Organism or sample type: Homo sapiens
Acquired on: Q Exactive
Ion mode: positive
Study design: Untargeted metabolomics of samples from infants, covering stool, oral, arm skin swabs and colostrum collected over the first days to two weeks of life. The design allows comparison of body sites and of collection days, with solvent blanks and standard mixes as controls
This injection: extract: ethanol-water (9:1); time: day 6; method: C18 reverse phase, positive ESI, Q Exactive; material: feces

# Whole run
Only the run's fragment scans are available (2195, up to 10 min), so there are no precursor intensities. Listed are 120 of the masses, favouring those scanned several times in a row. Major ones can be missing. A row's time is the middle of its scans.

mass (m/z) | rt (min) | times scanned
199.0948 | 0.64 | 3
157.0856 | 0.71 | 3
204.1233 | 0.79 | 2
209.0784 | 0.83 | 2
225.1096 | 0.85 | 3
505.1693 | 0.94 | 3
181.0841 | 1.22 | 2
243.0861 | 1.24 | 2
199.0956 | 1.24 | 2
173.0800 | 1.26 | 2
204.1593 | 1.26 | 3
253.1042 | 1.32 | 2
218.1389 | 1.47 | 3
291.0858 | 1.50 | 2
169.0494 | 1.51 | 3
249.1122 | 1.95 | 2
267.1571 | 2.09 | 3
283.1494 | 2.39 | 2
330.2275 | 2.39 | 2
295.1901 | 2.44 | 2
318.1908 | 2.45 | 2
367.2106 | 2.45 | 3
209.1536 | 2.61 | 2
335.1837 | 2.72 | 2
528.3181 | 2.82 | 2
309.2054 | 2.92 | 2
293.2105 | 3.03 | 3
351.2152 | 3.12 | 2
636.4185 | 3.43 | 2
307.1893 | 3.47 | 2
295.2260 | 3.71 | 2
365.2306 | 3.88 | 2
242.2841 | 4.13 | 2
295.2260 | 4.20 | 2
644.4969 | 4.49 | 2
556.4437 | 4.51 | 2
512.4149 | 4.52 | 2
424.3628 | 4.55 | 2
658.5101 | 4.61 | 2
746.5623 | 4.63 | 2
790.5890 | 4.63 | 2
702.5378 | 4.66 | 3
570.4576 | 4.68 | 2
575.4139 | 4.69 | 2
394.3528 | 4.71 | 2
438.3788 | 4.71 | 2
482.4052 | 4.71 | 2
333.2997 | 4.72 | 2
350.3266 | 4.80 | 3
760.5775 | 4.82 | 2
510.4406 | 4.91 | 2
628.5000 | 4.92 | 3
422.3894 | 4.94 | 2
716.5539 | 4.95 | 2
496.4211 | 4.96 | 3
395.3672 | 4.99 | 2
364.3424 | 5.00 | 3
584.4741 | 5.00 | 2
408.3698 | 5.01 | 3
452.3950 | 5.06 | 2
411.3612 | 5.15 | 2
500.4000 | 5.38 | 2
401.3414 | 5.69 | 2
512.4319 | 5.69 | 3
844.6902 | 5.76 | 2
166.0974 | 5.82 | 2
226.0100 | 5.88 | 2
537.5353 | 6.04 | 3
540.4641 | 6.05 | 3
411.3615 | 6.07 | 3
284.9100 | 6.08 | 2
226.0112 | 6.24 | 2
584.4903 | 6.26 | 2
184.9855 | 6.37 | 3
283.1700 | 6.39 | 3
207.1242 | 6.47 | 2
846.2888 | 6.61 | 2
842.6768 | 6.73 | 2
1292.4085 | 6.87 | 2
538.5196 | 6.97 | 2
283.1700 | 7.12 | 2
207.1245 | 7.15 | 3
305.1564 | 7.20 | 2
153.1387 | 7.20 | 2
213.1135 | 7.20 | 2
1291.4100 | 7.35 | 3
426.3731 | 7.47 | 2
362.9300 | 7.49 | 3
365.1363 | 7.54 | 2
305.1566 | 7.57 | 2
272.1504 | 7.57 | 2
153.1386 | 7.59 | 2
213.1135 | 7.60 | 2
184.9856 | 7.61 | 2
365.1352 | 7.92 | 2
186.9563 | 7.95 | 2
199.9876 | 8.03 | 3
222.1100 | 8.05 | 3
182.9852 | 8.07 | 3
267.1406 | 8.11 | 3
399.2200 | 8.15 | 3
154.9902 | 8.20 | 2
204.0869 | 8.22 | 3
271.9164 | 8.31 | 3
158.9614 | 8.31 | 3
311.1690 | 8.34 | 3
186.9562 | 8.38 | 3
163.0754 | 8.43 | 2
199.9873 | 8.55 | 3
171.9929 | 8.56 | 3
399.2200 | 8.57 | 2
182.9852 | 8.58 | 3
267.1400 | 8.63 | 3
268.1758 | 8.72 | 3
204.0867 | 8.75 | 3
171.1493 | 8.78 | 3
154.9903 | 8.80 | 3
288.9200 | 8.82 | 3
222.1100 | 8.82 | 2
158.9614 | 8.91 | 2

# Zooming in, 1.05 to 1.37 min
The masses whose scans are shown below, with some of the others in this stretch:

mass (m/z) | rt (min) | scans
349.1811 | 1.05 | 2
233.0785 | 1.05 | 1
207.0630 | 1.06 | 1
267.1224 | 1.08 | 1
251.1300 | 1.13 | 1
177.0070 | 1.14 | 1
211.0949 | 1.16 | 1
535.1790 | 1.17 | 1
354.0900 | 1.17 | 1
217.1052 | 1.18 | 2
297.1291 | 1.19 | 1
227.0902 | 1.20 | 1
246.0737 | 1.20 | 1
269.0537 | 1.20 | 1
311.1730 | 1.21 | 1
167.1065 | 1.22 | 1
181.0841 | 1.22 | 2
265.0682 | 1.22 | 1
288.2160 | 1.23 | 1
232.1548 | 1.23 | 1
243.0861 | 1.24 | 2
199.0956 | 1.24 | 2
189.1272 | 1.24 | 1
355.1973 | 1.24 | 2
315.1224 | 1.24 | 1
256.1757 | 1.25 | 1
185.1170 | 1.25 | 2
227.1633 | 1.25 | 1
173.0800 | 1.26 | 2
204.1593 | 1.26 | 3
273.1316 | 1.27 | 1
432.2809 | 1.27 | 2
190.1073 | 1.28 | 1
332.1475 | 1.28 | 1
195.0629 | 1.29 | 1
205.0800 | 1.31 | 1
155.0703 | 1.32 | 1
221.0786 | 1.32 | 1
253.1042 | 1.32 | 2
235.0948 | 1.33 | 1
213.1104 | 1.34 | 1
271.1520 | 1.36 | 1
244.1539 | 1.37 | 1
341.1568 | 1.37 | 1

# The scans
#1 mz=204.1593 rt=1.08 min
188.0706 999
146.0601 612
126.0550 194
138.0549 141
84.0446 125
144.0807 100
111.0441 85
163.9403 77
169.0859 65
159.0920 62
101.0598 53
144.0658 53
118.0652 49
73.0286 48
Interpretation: Best ion formula, uncertain: C10H22NO3+. A better scan would help confirm this. Some main peaks are unassigned, so the spectrum may be mixed.

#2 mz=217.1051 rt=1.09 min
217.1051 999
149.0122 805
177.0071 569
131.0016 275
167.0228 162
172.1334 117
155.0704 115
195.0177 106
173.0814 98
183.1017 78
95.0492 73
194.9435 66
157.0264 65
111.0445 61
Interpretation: Best ion formula, uncertain: C9H14N4NaO+. A better scan would help confirm this. Some main peaks are unassigned, so the spectrum may be mixed.

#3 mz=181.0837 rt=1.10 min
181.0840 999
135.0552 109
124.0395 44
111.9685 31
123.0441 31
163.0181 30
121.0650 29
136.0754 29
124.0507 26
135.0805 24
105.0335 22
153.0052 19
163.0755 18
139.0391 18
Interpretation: Best ion formula, uncertain: C8H14NaO3+. A better scan would help confirm this.

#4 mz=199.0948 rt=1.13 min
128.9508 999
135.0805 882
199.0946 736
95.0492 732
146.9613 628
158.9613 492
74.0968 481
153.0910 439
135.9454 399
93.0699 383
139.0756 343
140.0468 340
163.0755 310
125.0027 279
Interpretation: By mass alone: 93.0699 C7H9+.

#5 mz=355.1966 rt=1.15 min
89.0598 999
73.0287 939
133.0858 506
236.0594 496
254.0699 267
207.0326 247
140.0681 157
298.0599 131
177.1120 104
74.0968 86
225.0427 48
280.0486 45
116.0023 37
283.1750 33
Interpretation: By mass alone: 89.0598 C4H9O2+, 74.0968 C4H12N+, 73.0287 C3H5O2+.

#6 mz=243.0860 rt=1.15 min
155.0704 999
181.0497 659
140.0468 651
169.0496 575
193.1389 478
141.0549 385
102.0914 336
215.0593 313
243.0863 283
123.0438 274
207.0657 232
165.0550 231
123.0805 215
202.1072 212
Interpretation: [M+H]+ of C11H14O6; a weak lead is 2,3-dihydroxy-1-(4-hydroxy-3,5-dimethoxyphenyl)propan-1-one, COc1cc(C(=O)C(O)CO)cc(OC)c1O or something close to it. Class: Organooxygen compounds.
Structure candidates for C11H14O6 [M+H]+, most likely first: 2,3-dihydroxy-1-(4-hydroxy-3,5-dimethoxyphenyl)propan-1-one, COc1cc(C(=O)C(O)CO)cc(OC)c1O: 41%; methyl 2-hydroxy-2-(4-hydroxy-3,5-dimethoxyphenyl)acetate, COC(=O)C(O)c1cc(OC)c(O)c(OC)c1: 3%; not listed: 56%
Assigned peaks: m/z 243.0863 precursor; m/z 207.0657 C11H11O4+; m/z 181.0497 C9H9O4+; m/z 169.0496 C8H9O4+; m/z 165.0550 C9H9O3+; m/z 155.0704 C8H11O3+; m/z 141.0549 C7H9O3+; m/z 140.0468 C7H8O3+•; m/z 123.0805 C8H11O+; m/z 123.0438 C7H7O2+

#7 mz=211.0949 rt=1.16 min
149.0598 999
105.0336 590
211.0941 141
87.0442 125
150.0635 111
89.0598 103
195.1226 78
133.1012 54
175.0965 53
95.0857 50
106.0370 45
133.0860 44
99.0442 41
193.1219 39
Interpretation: Best ion formula, uncertain: C11H15O4+. A better scan would help confirm this.
Structure candidates for C11H14O4 [M+H]+, most likely first: 2-(2-Hydroxyethoxy)ethyl benzoate, O=C(OCCOCCO)c1ccccc1: 25%; not listed: 75%
Assigned peaks: m/z 211.0941 precursor; m/z 149.0598 C9H9O2+; m/z 133.1012 C10H13+; m/z 105.0336 C7H5O+; m/z 99.0442 C5H7O2+; m/z 95.0857 C7H11+; m/z 89.0598 C4H9O2+; m/z 87.0442 C4H7O2+

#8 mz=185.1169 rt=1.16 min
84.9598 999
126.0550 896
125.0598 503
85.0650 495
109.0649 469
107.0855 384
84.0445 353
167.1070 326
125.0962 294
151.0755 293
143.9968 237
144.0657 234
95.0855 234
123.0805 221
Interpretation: C10H17O3+; most likely C10H16O3 as [M+H]+. No structure assigned.
Assigned peaks: m/z 167.1070 C10H15O2+; m/z 151.0755 C9H11O2+; m/z 125.0962 C8H13O+; m/z 125.0598 C7H9O2+; m/z 123.0805 C8H11O+; m/z 109.0649 C7H9O+; m/z 107.0855 C8H11+; m/z 95.0855 C7H11+; m/z 85.0650 C5H9O+

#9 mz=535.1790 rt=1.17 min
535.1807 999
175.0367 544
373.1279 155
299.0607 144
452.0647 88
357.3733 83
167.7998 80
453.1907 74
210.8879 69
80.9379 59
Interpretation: C24H32NaO12+; most likely C24H32O12 as [M+Na]+. No structure assigned.
Assigned peaks: m/z 535.1807 precursor; m/z 175.0367 C8H8NaO3+

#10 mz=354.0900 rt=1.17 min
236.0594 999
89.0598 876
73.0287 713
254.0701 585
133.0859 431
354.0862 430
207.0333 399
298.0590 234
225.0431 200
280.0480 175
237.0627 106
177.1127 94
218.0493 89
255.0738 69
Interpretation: By mass alone: 89.0598 C4H9O2+, 73.0287 C3H5O2+.

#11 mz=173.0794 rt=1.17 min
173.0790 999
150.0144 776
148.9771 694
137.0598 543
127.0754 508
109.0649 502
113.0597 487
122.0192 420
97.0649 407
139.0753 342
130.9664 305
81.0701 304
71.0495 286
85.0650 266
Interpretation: By mass alone: 81.0701 C6H9+.

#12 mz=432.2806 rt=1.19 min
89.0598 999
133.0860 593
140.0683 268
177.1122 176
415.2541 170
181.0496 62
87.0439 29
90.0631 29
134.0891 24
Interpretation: [M+NH4]+ of C18H38O10, probably Nonaethylene glycol, OCCOCCOCCOCCOCCOCCOCCOCCOCCO. Class: Organooxygen compounds.
Structure candidates for C18H38O10 [M+NH4]+, most likely first: Nonaethylene glycol, OCCOCCOCCOCCOCCOCCOCCOCCOCCO: 86%; not listed: 14%
Assigned peaks: m/z 415.2541 C18H39O10+; m/z 181.0496 C9H9O4+; m/z 177.1122 C8H17O4+; m/z 133.0860 C6H13O3+; m/z 89.0598 C4H9O2+

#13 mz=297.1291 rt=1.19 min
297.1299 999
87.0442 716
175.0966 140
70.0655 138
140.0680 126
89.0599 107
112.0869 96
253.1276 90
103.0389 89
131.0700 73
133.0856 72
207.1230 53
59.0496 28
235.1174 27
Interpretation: By mass alone: 103.0389 C4H7O3+, 89.0599 C4H9O2+, 87.0442 C4H7O2+, 70.0655 C4H8N+. Ranked ion formulas (unconfirmed): C10H21N2O8+, score 0.28.

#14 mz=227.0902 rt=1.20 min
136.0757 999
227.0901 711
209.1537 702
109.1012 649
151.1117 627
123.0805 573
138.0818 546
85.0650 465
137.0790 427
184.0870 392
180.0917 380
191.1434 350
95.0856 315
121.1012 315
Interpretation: C11H15O5+; most likely C11H14O5 as [M+H]+. No structure assigned. A better scan would help confirm this.
Assigned peaks: m/z 227.0901 precursor; m/z 123.0805 C8H11O+; m/z 121.1012 C9H13+; m/z 109.1012 C8H13+; m/z 95.0856 C7H11+; m/z 85.0650 C5H9O+

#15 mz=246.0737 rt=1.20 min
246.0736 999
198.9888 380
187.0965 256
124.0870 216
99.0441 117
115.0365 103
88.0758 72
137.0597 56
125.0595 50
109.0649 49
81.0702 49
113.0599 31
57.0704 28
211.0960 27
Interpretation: Best ion formula, uncertain: C11H13NNaO4+. A better scan would help confirm this.

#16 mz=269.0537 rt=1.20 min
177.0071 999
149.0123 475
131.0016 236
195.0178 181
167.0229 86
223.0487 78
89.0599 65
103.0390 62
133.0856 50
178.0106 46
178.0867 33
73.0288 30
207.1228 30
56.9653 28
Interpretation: Likely metal adduct ion.

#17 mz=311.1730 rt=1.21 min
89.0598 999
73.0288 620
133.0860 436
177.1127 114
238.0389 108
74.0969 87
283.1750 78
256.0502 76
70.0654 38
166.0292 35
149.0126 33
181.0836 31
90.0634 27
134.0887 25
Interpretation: [M+H]+ of C13H26O8; a weak lead is O=COCCOCCOCCOCCOCCOCCO or something close to it. Class: Carboxylic acids and derivatives.
Structure candidates for C13H26O8 [M+H]+, most likely first: O=COCCOCCOCCOCCOCCOCCO: 40%; O=C(O)CCOCCOCCOCCOCCOCCO: 3%; not listed: 57%
Assigned peaks: m/z 283.1750 C12H27O7+; m/z 177.1127 C8H17O4+; m/z 133.0860 C6H13O3+; m/z 89.0598 C4H9O2+; m/z 73.0288 C3H5O2+

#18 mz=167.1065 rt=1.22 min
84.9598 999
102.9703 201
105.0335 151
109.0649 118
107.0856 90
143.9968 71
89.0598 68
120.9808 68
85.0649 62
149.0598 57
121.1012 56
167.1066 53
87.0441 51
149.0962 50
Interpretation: Comes out with scan 8, and together they fit one molecule, C10H16O3, as [M+H]+ there and [M+H-H2O]+ here. The ion is then C10H15O2+.

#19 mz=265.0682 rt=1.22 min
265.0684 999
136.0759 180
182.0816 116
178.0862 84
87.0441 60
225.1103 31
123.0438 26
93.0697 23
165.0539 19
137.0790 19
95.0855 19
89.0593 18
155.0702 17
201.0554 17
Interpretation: Appears at about the same time as scan 6, and the two masses fit one molecule, C11H14O6, as [M+H]+ there and [M+Na]+ here. That would make the ion C11H14NaO6+.

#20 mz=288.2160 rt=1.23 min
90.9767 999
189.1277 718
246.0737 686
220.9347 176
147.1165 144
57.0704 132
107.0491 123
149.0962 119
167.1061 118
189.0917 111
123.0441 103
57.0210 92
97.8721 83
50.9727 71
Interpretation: Best ion formula, uncertain: C15H30NO4+. A better scan would help confirm this.

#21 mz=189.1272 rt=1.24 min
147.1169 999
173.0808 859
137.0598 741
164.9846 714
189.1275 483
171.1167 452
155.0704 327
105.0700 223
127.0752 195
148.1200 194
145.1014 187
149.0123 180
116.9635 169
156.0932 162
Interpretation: Best ion formula, uncertain: C13H17O+. Some main peaks are unassigned, so the spectrum may be mixed.

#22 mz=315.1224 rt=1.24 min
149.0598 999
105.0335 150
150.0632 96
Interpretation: [M+H]+ of C18H18O5, probably Diethylene glycol dibenzoate, O=C(OCCOCCOC(=O)c1ccccc1)c1ccccc1.
Structure candidates for C18H18O5 [M+H]+, most likely first: Diethylene glycol dibenzoate, O=C(OCCOCCOC(=O)c1ccccc1)c1ccccc1: 84%; not listed: 16%
Assigned peaks: m/z 149.0598 C9H9O2+; m/z 105.0335 C7H5O+ benzoyl

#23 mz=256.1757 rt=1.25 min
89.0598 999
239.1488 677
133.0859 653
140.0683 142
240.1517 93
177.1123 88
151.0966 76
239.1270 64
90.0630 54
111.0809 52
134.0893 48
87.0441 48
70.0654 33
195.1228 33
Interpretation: [M+NH4]+ of C10H22O6, probably pentaethylene glycol, OCCOCCOCCOCCOCCO. Class: Organooxygen compounds.
Structure candidates for C10H22O6 [M+NH4]+, most likely first: pentaethylene glycol, OCCOCCOCCOCCOCCO: 81%; not listed: 19%
Assigned peaks: m/z 239.1488 C10H23O6+; m/z 177.1123 C8H17O4+; m/z 151.0966 C6H15O4+; m/z 133.0859 C6H13O3+; m/z 111.0809 C7H11O+; m/z 89.0598 C4H9O2+; m/z 87.0441 C4H7O2+

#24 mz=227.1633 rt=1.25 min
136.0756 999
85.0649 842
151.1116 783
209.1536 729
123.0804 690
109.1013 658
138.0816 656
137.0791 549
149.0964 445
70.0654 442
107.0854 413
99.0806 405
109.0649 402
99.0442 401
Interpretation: Losses from the precursor: H2O to 209.1536. By mass alone: 109.1013 C8H13+, 107.0854 C8H11+.

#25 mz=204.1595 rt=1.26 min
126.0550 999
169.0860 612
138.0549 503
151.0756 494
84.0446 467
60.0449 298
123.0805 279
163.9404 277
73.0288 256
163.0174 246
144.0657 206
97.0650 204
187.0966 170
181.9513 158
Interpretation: The ion is C10H22NO3+. A better scan would help confirm this. Some main peaks are unassigned, so the spectrum may be mixed.

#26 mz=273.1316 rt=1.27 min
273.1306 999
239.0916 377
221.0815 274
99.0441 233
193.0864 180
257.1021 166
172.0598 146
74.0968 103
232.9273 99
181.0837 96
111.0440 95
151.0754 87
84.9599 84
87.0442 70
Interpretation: Best ion formula, uncertain: C11H22NaO6+. Another ion of the same compound would help confirm this.

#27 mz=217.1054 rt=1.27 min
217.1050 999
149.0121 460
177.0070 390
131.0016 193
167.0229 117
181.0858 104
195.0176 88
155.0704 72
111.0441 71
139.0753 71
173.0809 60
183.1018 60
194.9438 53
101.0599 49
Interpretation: No confident match or formula.

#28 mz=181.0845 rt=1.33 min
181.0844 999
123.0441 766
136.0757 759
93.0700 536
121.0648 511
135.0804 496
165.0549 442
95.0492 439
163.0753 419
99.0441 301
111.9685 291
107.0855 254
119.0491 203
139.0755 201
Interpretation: Losses from the precursor: H2O to 163.0753, CH2O2 to 135.0804. By mass alone: 107.0855 C8H11+, 93.0700 C7H9+.

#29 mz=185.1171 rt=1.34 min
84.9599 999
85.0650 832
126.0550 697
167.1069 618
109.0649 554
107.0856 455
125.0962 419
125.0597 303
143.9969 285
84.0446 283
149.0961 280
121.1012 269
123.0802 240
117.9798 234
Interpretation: C10H17O3+; most likely C10H16O3 as [M+H]+. No structure assigned.
Assigned peaks: m/z 167.1069 C10H15O2+; m/z 149.0961 C10H13O+; m/z 125.0962 C8H13O+; m/z 125.0597 C7H9O2+; m/z 123.0802 C8H11O+; m/z 121.1012 C9H13+; m/z 109.0649 C7H9O+; m/z 107.0856 C8H11+; m/z 85.0650 C5H9O+

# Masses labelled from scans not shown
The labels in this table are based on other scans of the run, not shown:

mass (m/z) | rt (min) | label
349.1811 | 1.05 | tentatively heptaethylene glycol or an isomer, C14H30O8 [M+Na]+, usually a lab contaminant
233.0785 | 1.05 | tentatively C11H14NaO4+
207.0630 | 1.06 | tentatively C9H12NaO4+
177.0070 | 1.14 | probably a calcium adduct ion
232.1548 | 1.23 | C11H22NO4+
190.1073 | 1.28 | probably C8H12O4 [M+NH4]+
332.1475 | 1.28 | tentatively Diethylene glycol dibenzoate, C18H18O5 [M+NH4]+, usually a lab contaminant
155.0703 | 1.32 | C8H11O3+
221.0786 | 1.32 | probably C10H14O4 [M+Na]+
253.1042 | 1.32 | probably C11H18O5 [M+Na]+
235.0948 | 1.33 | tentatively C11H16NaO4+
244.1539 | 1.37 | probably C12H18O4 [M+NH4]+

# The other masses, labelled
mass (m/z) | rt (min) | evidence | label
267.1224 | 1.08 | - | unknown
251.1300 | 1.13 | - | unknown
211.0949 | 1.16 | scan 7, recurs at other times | tentatively C11H15O4+ (perhaps background, or a peak's tail)
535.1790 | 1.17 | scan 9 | probably C24H32O12 [M+Na]+
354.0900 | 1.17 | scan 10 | unknown
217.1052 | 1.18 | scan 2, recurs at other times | tentatively C9H14N4NaO+ (the spectrum may be mixed) (perhaps background, or a peak's tail)
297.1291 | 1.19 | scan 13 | unknown
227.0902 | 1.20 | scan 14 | probably C11H14O5 [M+H]+
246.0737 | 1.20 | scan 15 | tentatively C11H13NNaO4+
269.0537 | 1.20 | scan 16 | probably a metal adduct ion
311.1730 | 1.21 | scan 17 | tentatively O=COCCOCCOCCOCCOCCOCCO or an isomer, C13H26O8 [M+H]+, usually a lab contaminant
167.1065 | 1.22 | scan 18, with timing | probably [M+H-H2O]+ of the molecule that gives 185.1170 (C10H16O3)
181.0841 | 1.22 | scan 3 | tentatively C8H14NaO3+
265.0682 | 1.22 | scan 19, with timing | probably [M+Na]+ of the molecule that gives 243.0861 (C11H14O6)
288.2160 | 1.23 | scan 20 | tentatively C15H30NO4+
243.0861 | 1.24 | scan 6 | tentatively 2,3-dihydroxy-1-(4-hydroxy-3,5-dimethoxyphenyl)propan-1-one or an isomer, C11H14O6 [M+H]+
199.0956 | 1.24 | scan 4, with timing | probably [M+H]+ of the molecule that gives 221.0786 (C10H14O4)
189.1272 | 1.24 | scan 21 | tentatively C13H17O+ (the spectrum may be mixed)
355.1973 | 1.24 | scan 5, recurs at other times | unknown (perhaps background, or a peak's tail)
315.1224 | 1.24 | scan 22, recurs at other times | likely Diethylene glycol dibenzoate, C18H18O5 [M+H]+, usually a lab contaminant (perhaps background, or a peak's tail)
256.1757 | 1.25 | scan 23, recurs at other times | likely pentaethylene glycol, C10H22O6 [M+NH4]+, usually a lab contaminant (perhaps background, or a peak's tail)
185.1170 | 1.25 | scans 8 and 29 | probably C10H16O3 [M+H]+
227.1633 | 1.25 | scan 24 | unknown
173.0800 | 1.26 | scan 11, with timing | probably [M+H]+ of the molecule that gives 190.1073 (C8H12O4)
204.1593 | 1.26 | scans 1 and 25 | tentatively C10H22NO3+ (the spectrum may be mixed)
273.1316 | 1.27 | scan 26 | tentatively C11H22NaO6+
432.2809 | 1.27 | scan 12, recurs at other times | likely Nonaethylene glycol, C18H38O10 [M+NH4]+, usually a lab contaminant (perhaps background, or a peak's tail)
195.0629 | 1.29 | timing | probably [M+Na]+ of the molecule that gives 190.1073 (C8H12O4)
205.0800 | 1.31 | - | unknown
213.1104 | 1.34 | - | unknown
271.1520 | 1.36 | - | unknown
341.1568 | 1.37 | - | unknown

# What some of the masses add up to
- At 1.24 min, 2 masses probably come from one molecule, tentatively 2,3-dihydroxy-1-(4-hydroxy-3,5-dimethoxyphenyl)propan-1-one or an isomer (C11H14O6): 243.0861 [M+H]+ and 265.0682 [M+Na]+.
- At 1.25 min, 2 masses probably come from one molecule, C10H16O3: 185.1170 [M+H]+ and 167.1065 [M+H-H2O]+.
- At 1.28 min, 3 masses probably come from one molecule, C8H12O4: 190.1073 [M+NH4]+, 173.0800 [M+H]+ and 195.0629 [M+Na]+.
- At 1.32 min, 2 masses probably come from one molecule, C10H14O4: 221.0786 [M+Na]+ and 199.0956 [M+H]+.